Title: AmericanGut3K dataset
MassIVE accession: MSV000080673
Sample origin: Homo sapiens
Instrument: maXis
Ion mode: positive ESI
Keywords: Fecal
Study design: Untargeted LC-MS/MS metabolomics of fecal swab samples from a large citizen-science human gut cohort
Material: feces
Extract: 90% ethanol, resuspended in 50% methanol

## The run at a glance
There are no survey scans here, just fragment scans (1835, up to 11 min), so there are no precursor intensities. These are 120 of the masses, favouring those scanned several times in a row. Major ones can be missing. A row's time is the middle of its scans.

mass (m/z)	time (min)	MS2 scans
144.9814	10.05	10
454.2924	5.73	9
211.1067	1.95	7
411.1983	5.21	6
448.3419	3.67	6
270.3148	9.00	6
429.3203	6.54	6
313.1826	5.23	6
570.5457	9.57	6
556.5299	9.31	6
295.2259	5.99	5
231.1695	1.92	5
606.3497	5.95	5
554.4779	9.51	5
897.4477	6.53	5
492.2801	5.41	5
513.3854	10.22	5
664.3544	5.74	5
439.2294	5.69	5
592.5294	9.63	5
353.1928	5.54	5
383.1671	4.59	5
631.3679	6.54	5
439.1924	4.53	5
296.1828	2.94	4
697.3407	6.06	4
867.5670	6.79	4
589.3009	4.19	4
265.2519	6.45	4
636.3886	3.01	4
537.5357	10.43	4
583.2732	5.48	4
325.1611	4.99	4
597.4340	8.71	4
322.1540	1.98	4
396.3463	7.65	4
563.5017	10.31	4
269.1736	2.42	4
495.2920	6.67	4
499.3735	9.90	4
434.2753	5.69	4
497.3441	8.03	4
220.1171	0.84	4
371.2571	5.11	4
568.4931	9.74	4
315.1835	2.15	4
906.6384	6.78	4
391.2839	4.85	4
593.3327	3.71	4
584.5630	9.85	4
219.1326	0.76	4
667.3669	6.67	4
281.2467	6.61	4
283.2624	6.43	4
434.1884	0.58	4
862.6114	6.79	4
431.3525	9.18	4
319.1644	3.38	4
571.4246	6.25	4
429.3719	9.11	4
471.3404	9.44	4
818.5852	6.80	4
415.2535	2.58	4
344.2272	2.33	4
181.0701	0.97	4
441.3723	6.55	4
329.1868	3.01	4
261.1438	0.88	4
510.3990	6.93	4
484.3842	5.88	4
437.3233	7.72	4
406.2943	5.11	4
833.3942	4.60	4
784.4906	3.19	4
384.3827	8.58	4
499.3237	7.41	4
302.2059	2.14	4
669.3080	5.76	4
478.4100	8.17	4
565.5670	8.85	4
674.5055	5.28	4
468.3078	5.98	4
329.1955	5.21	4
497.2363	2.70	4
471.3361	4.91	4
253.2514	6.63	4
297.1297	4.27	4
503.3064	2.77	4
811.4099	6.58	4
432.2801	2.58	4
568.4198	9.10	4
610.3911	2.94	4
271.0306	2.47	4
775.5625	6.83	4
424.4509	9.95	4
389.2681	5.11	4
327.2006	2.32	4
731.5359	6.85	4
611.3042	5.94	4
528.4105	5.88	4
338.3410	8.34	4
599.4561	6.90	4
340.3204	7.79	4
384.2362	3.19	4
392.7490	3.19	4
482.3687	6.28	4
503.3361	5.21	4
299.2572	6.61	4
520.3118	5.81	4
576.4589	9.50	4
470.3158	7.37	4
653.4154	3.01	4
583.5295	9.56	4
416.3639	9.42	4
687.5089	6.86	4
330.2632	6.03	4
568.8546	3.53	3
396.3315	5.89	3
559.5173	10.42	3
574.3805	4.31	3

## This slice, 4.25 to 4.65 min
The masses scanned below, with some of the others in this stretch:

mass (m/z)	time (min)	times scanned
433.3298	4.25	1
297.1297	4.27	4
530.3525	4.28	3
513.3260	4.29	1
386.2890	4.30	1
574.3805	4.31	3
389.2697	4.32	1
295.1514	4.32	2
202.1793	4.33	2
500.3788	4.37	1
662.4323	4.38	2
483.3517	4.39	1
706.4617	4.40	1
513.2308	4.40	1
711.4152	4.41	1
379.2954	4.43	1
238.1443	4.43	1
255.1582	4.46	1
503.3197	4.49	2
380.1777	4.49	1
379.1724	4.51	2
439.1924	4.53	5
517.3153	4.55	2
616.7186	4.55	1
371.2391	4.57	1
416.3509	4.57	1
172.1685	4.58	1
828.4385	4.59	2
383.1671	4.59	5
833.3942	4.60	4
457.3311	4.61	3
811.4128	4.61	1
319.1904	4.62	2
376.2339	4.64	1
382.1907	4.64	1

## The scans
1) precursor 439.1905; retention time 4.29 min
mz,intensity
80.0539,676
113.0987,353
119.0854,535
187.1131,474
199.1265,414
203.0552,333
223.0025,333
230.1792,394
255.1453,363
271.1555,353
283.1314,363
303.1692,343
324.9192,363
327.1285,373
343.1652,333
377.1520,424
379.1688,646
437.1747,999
Precursor loses C2H4O2 to 379.1688. By mass alone: 119.0854 C9H11+. No confident formula. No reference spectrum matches.

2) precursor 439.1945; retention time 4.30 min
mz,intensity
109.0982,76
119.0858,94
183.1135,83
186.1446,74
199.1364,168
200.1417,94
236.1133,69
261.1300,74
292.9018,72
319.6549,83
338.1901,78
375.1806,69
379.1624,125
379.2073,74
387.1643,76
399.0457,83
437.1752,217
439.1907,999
Tentative composition C20H32NaO9+. This scan alone may not settle the call.

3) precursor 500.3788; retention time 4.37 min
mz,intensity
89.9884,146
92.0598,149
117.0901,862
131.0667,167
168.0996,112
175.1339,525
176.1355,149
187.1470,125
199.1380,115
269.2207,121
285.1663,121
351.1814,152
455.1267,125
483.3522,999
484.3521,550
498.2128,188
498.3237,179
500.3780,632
[M+NH4]+ of C24H50O9; best candidate, uncertain: PPG (8), CC(O)COC(C)COC(C)COC(C)COC(C)COC(C)COC(C)COC(C)CO.

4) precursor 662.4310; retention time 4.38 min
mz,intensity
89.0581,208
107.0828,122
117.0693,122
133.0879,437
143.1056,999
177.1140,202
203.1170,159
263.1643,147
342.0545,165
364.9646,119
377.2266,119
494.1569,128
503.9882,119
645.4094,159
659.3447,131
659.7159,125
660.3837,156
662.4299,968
The ion is C30H64NO14+. This scan alone may not settle the call.

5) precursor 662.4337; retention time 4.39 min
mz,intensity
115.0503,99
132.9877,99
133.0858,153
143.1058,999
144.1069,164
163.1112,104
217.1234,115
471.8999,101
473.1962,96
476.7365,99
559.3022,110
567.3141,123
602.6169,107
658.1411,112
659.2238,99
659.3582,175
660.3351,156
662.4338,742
The ion is C30H64NO14+. This scan alone may not settle the call. (p = 0.94).
Assigned peaks:
662.4338 precursor
163.1112 C11H15O+
143.1058 C8H15O2+
133.0858 C6H13O3+

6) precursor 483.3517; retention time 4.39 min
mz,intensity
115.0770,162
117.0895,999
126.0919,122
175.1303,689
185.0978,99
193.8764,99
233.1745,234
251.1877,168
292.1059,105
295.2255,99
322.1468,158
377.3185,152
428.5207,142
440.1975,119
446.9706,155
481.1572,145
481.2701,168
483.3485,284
Appears at about the same time as scan 3, and the two masses fit one molecule, C24H50O9, as [M+NH4]+ there and [M+H]+ here. The ion is then C24H51O9+.

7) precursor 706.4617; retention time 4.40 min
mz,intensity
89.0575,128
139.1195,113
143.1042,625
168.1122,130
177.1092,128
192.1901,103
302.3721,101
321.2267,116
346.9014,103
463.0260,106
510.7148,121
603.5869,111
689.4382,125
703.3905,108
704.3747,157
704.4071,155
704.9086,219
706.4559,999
Tentative composition C32H68NO15+. This scan alone may not settle the call. Some main peaks are unassigned, so the spectrum may be mixed.

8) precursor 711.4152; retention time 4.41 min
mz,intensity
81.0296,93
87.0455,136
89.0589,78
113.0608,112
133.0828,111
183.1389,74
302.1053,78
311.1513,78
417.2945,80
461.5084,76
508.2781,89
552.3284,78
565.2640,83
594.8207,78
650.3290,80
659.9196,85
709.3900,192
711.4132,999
Tentative composition C32H64NaO15+. Another ion of the same compound would help confirm this.

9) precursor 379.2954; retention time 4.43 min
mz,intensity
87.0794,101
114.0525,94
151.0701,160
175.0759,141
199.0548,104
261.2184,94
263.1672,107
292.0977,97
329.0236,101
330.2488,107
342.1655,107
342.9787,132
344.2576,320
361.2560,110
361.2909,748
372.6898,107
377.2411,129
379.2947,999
Tentative composition C22H39N2O3+. This scan alone may not settle the call.

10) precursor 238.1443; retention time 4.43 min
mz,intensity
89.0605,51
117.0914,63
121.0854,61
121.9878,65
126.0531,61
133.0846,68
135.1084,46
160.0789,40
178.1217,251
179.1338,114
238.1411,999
Precursor loses C2H4O2 to 178.1217. By mass alone: 117.0914 C6H13O2+, 89.0605 C4H9O2+. No confident formula. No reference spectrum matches.

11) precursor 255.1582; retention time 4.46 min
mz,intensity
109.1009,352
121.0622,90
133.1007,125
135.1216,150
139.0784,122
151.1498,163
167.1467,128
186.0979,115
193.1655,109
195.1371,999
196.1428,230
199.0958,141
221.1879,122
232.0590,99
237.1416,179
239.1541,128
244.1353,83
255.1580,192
The ion is C12H24NaO4+. This scan alone may not settle the call.

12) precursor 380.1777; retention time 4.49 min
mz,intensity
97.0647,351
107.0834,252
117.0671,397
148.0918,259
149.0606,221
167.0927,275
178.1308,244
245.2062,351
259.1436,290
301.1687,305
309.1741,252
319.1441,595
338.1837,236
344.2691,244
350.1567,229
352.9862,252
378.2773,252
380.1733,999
No confident formula. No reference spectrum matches.

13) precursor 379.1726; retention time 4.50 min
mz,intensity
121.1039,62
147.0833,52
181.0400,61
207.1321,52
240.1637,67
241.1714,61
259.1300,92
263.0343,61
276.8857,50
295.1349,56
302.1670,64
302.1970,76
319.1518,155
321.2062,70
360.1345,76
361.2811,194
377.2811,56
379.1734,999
Precursor loses C2H4O2 to 319.1518. No confident formula. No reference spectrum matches.

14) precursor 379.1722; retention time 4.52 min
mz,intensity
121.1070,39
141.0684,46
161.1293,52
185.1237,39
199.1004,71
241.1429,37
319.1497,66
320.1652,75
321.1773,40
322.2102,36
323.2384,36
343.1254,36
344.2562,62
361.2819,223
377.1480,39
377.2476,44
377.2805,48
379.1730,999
Tentative composition C20H27O7+. This scan alone may not settle the call.

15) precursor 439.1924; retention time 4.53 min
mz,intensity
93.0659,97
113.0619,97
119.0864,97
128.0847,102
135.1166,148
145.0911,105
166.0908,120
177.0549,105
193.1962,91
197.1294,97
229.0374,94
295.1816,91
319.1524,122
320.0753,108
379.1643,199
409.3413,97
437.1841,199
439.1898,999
Tentative composition C20H32NaO9+. This scan alone may not settle the call.

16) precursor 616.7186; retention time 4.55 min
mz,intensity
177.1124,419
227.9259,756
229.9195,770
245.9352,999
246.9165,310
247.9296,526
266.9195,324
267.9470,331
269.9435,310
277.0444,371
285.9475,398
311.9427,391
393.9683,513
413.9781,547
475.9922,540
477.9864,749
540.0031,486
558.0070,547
Reads as inorganic or metal-containing ion. This scan alone may not settle the call. (p = 0.78)

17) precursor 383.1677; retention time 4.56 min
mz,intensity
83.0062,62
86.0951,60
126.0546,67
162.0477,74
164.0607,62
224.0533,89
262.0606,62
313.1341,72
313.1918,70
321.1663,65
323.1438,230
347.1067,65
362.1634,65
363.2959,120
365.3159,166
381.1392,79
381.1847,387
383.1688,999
No confident formula. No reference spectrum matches.

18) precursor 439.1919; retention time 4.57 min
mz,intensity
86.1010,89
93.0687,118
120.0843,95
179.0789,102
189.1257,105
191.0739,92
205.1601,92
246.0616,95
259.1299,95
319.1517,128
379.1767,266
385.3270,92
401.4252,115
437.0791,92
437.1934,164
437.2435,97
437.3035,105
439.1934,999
Precursor loses C6H12O6 to 259.1299. No confident formula. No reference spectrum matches.

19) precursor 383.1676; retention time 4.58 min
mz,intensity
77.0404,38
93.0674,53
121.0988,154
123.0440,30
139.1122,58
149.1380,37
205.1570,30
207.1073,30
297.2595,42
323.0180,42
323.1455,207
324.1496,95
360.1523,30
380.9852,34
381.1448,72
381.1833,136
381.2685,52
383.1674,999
Tentative composition C17H28NaO8+.

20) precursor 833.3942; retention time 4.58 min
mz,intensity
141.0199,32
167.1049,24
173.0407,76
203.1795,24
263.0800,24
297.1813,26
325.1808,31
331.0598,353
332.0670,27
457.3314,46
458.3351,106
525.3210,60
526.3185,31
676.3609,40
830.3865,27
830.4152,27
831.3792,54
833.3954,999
Tentative composition C41H62NaO16+. (p = 0.85).
Assigned peaks:
833.3954 precursor
525.3210 C32H45O6+
457.3314 C29H45O4+
331.0598 C20H11O5+
325.1808 C21H25O3+
297.1813 C18H26NaO2+
203.1795 C15H23+
173.0407 C5H10NaO5+
167.1049 C8H16NaO2+

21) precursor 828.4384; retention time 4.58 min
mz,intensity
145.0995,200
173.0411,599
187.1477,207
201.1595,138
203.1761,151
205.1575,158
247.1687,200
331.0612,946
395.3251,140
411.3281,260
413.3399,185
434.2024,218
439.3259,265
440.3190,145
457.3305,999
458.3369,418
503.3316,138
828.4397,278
Tentative composition C41H66NO16+. (p = 0.83).
Assigned peaks:
828.4397 precursor
458.3369 C29H46O4+•
457.3305 C29H45O4+
440.3190 C21H46NO8+
439.3259 C22H47O8+
434.2024 C19H32NO10+
413.3399 C28H45O2+
331.0612 C20H11O5+
247.1687 C16H23O2+
205.1575 C14H21O+
187.1477 C14H19+

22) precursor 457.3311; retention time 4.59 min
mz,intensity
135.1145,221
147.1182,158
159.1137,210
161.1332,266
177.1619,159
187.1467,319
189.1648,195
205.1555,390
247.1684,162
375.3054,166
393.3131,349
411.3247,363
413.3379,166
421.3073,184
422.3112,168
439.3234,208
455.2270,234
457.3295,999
The ion is C29H45O4+. Possibly formed in the source.

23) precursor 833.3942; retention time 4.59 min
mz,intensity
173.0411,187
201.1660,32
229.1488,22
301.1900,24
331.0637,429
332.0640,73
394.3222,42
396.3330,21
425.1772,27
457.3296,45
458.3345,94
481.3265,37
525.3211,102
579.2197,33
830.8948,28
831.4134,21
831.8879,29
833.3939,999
Tentative composition C41H62NaO16+. (p = 0.82).
Assigned peaks:
525.3211 C32H45O6+
481.3265 C29H46NaO4+
458.3345 C27H47NaO4+•
173.0411 C5H10NaO5+

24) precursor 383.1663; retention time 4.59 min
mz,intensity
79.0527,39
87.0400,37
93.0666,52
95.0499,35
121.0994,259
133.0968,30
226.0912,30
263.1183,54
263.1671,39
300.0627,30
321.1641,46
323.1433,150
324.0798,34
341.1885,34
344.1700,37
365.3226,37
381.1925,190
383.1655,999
Tentative composition C17H28NaO8+. This scan alone may not settle the call.

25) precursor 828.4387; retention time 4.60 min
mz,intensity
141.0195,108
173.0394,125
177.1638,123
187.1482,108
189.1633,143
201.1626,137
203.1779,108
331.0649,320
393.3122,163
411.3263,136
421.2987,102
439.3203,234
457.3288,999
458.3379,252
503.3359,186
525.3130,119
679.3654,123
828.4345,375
Ion C41H66NO16+, likely [M+NH4]+ of C41H62O16; structure open. (p = 0.81).
Assigned peaks:
828.4345 precursor
679.3654 C36H55O12+
503.3359 C30H47O6+
458.3379 C29H46O4+•
457.3288 C29H45O4+
439.3203 C29H43O3+
421.2987 C28H39NO2+•
411.3263 C28H43O2+
393.3122 C28H41O+
331.0649 C13H15O10+
203.1779 C15H23+
201.1626 C15H21+
189.1633 C14H21+
187.1482 C14H19+
177.1638 C13H21+
Structure candidates for C41H62O16 [M+NH4]+, most likely first:
CC1(C)CCC2(C(=O)O)CCC3(C)C(=CCC4C5(C)CC(O)C(OC6OC(C(=O)O)C(O)C(O)C6OC6OCC(O)C(O)C6O)C(C)(C(=O)O)C5CCC43C)C2C1 (in silico): 11%
CC1(C)CCC2(C(=O)O)CCC3(C)C(=CCC4C5(C)CC(O)C(OC6OC(C(=O)O)C(OC7OCC(O)C(O)C7O)C(O)C6O)C(C)(C(=O)O)C5CCC43C)C2C1 (in silico): 4%
not listed: 85%

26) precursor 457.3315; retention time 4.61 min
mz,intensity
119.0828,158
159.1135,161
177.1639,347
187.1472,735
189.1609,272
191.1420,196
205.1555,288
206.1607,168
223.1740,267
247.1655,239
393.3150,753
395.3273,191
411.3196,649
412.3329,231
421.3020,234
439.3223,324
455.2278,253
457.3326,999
The ion is C29H45O4+. Possibly formed in the source.

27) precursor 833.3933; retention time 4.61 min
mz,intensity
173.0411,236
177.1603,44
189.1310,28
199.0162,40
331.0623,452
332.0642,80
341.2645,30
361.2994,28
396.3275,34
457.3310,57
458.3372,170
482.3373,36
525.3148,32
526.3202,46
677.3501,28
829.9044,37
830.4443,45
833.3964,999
Comes out with scan 25, and together they fit one molecule, C41H62O16, as [M+NH4]+ there and [M+Na]+ here. So this ion is probably C41H62NaO16+.
Assigned peaks:
833.3964 precursor
525.3148 C30H46NaO6+
457.3310 C29H45O4+
341.2645 C18H38NaO4+
331.0623 C11H16NaO10+
173.0411 C5H10NaO5+

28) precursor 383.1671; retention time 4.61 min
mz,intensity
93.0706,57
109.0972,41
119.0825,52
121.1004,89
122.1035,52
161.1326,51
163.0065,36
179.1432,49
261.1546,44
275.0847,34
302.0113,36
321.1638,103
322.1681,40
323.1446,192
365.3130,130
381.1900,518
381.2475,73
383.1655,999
Tentative composition C17H28NaO8+.

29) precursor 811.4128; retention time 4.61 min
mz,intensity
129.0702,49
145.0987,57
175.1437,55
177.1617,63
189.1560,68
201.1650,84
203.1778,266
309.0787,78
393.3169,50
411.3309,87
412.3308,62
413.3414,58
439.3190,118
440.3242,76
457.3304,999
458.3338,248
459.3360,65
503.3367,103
Comes out with scan 25, and the two masses fit one molecule, C41H62O16, as [M+NH4]+ there and [M+H]+ here. The ion is then C41H63O16+.
Assigned peaks:
503.3367 C30H47O6+
457.3304 C29H45O4+
439.3190 C29H43O3+
413.3414 C28H45O2+
393.3169 C28H41O+
203.1778 C15H23+
129.0702 C10H9+

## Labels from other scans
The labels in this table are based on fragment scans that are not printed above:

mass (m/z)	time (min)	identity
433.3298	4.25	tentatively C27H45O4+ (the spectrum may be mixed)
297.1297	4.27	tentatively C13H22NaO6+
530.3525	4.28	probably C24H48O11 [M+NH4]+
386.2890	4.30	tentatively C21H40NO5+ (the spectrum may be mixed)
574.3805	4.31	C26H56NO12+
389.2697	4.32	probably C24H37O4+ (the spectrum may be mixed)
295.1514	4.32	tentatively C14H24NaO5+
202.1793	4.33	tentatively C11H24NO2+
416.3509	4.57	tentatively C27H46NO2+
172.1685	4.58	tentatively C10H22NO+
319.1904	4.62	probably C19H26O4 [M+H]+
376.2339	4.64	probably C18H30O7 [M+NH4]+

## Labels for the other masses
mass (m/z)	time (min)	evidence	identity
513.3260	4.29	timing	probably [M+H]+ of the molecule that gives 530.3525 (C24H48O11)
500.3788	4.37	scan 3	tentatively PPG (8), C24H50O9 [M+NH4]+, usually a lab contaminant
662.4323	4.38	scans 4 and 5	probably C30H64NO14+
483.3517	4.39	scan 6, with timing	probably [M+H]+ of the molecule that gives 500.3788 (tentatively PPG (8)), usually a lab contaminant
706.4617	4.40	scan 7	tentatively C32H68NO15+ (the spectrum may be mixed)
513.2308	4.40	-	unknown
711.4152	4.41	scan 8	tentatively C32H64NaO15+
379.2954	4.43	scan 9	tentatively C22H39N2O3+
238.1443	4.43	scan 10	unknown
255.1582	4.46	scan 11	probably C12H24NaO4+
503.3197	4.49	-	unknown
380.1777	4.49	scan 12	unknown
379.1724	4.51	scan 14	tentatively C20H27O7+
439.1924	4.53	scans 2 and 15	tentatively C20H32NaO9+
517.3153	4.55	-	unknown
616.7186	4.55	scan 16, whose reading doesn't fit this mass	unknown
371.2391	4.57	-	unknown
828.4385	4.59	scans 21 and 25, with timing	probably [M+NH4]+ of the molecule that gives 811.4128 (C41H62O16)
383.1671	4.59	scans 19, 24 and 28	tentatively C17H28NaO8+
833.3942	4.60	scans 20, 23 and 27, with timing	probably [M+Na]+ of the molecule that gives 811.4128 (C41H62O16)
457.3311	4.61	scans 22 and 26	probably C29H45O4+
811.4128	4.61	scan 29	probably C41H62O16 [M+H]+
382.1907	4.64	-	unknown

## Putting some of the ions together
- At 4.28 min, 2 masses probably come from one molecule, C24H48O11: 530.3525 [M+NH4]+ and 513.3260 [M+H]+.
- At 4.37 min, 2 masses probably come from one molecule, tentatively PPG (8) (C24H50O9), usually a lab contaminant: 500.3788 [M+NH4]+ and 483.3517 [M+H]+.
- At 4.61 min, 3 masses probably come from one molecule, C41H62O16: 811.4128 [M+H]+, 833.3942 [M+Na]+ and 828.4385 [M+NH4]+.